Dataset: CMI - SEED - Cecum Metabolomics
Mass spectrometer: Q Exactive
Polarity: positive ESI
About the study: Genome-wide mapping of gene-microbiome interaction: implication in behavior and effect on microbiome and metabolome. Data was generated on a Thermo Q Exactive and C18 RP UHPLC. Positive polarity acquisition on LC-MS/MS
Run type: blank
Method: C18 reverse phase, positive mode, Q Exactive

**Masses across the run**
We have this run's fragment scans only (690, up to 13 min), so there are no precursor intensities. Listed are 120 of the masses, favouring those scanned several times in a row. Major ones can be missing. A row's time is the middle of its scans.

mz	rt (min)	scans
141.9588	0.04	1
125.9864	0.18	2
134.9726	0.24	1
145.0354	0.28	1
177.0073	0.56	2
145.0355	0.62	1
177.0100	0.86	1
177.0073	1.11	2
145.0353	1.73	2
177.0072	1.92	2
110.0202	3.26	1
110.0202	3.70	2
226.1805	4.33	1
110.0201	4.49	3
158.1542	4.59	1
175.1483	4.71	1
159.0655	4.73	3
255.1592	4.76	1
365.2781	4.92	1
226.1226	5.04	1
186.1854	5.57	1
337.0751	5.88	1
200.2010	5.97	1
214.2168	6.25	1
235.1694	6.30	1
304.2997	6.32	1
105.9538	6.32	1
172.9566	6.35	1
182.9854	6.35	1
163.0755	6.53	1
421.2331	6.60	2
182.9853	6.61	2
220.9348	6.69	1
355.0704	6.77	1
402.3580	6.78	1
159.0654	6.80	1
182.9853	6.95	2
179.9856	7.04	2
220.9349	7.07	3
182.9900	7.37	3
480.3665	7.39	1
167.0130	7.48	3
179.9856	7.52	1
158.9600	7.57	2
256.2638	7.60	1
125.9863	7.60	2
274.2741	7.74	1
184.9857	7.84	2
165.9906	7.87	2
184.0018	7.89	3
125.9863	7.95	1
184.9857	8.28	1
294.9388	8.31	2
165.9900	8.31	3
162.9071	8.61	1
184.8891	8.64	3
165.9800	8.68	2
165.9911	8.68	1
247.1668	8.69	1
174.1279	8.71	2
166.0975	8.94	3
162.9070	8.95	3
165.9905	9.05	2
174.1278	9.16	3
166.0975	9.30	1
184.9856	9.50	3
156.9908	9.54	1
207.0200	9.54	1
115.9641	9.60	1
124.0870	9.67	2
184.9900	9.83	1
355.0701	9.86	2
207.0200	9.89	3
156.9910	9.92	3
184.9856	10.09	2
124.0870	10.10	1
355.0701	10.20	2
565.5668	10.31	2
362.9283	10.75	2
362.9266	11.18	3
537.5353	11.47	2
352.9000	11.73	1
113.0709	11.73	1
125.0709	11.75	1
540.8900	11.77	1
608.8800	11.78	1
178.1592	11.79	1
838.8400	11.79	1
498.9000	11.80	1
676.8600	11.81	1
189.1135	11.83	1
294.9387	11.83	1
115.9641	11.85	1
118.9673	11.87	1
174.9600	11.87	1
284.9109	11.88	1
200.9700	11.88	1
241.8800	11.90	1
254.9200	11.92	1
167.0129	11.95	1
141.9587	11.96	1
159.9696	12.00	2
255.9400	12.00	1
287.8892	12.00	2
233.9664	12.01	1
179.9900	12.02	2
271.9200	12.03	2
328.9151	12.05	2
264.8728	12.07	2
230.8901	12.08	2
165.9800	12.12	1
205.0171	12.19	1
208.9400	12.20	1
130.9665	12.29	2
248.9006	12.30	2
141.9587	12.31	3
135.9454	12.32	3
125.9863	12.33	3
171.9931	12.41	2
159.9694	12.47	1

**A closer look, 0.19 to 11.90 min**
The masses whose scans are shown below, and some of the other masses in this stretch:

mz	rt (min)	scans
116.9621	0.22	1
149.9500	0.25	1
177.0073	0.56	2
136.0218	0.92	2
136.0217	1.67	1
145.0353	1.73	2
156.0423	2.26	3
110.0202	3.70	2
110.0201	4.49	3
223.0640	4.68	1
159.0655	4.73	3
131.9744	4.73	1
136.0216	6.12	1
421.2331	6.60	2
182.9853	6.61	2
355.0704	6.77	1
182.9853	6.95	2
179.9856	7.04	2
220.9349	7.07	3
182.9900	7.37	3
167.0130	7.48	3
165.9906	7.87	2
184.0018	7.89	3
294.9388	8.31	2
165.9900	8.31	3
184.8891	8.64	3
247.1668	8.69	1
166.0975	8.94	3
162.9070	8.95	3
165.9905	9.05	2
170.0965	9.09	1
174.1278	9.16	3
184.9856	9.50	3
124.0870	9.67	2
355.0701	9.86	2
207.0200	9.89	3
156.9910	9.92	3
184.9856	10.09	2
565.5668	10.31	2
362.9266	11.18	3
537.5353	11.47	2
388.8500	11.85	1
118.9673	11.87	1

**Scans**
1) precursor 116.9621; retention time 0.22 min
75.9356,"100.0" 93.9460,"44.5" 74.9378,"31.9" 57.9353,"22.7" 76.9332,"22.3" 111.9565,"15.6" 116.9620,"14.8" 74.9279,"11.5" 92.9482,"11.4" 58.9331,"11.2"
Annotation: Likely inorganic or metal-containing ion. (p = 0.80)

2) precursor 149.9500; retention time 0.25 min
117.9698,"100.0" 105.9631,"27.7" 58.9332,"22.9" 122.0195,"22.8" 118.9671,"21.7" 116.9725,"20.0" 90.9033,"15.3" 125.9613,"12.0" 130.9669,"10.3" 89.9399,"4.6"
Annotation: Likely inorganic or metal-containing ion. (p = 0.80)

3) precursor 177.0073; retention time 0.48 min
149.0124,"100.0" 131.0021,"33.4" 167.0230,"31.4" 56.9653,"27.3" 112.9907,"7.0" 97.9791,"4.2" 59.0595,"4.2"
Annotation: Probably not a sample metabolite as such: calcium adduct ion, CaC4H9O5+. (p = 0.97)

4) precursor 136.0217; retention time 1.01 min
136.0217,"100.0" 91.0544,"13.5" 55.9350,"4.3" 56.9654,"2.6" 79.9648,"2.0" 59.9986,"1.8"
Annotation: Tentative composition C7H6NS+.

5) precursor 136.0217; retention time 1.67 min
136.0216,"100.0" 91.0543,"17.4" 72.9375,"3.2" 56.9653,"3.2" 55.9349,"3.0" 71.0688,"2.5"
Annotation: Tentative composition C7H6NS+.

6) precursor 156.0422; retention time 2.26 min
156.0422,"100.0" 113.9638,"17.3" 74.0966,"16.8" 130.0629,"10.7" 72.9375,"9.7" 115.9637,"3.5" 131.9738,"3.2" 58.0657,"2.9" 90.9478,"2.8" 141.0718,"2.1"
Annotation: Losses from the precursor: H3PO4 to 58.0657. No confident formula. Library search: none.

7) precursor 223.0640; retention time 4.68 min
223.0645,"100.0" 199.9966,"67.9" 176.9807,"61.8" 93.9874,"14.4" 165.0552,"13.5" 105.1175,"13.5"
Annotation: Tentative composition C9H19S3+. Much of the strong signal is not assigned to this ion.

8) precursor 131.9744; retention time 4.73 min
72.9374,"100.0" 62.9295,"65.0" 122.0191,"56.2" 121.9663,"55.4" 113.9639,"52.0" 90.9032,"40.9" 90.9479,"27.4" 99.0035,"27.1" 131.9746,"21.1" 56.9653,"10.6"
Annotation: Losses from the precursor: H2O to 113.9639. No confident formula. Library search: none.

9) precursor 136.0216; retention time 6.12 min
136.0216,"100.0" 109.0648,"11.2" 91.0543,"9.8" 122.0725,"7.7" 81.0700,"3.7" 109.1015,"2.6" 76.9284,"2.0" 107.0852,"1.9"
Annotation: No confident formula. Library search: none.

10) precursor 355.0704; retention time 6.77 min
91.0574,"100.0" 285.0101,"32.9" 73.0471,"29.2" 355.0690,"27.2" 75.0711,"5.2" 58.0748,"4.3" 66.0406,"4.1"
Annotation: Likely siloxane background ion. (p = 0.95)

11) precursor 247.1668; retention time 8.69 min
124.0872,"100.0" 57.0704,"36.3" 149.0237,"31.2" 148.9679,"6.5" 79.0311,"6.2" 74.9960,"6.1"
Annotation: Tentative composition C12H19N6+. (p = 0.87).
Annotated peaks: 124.0872: C6H10N3+; 57.0704: C4H9+

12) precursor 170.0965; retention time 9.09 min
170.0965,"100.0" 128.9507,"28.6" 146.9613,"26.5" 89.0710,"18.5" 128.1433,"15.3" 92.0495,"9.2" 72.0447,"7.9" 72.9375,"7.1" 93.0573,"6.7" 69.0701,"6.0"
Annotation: The ion is C12H12N+.

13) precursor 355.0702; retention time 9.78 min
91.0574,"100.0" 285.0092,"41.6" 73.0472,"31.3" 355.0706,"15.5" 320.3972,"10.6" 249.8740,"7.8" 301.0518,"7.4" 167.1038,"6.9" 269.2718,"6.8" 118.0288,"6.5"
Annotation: Likely siloxane background ion. (p = 0.95)

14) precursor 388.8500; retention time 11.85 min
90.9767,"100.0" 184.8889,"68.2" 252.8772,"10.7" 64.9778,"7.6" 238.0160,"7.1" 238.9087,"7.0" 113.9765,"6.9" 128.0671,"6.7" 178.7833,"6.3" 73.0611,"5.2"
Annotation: Likely inorganic or metal-containing ion. (p = 0.80)

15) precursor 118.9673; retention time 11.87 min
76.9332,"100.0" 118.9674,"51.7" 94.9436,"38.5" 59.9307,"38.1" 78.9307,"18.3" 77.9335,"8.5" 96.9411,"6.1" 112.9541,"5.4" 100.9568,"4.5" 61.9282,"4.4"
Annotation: Likely inorganic or metal-containing ion. (p = 0.80)

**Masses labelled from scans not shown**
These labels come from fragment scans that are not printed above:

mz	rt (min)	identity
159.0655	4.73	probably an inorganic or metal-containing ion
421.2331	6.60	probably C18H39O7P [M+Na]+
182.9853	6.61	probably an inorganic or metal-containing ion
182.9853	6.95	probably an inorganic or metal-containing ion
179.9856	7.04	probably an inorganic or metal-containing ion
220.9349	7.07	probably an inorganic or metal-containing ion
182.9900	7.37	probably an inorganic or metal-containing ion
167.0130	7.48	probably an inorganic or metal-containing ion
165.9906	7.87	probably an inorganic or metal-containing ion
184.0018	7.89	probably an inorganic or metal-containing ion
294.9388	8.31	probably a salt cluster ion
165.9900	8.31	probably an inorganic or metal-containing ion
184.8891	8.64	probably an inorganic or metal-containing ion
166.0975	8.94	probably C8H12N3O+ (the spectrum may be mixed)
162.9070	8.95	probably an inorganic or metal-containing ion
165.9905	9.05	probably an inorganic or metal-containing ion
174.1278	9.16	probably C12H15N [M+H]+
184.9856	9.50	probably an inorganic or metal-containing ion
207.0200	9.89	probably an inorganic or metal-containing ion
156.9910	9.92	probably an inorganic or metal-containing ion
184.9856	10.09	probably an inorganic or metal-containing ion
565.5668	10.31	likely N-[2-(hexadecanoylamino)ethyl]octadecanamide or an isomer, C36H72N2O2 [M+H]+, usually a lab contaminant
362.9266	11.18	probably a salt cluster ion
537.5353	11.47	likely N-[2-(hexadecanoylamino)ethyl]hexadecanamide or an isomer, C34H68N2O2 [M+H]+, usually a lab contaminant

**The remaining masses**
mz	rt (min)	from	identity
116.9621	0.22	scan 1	probably an inorganic or metal-containing ion
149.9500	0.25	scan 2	probably an inorganic or metal-containing ion
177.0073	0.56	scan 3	probably a calcium adduct ion
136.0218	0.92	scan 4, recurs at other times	tentatively C7H6NS+ (perhaps background, or a peak's tail)
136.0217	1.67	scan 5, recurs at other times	tentatively C7H6NS+ (perhaps background, or a peak's tail)
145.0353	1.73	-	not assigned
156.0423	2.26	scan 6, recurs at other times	not assigned (perhaps background, or a peak's tail)
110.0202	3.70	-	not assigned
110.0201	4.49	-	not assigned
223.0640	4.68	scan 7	tentatively C9H19S3+ (the spectrum may be mixed)
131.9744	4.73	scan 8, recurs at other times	not assigned (perhaps background, or a peak's tail)
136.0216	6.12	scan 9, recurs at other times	not assigned (perhaps background, or a peak's tail)
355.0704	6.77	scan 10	probably a siloxane background ion
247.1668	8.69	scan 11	tentatively C12H19N6+
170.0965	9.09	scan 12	probably C12H12N+
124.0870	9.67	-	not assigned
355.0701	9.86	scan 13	probably a siloxane background ion
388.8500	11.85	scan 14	probably an inorganic or metal-containing ion
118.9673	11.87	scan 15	probably an inorganic or metal-containing ion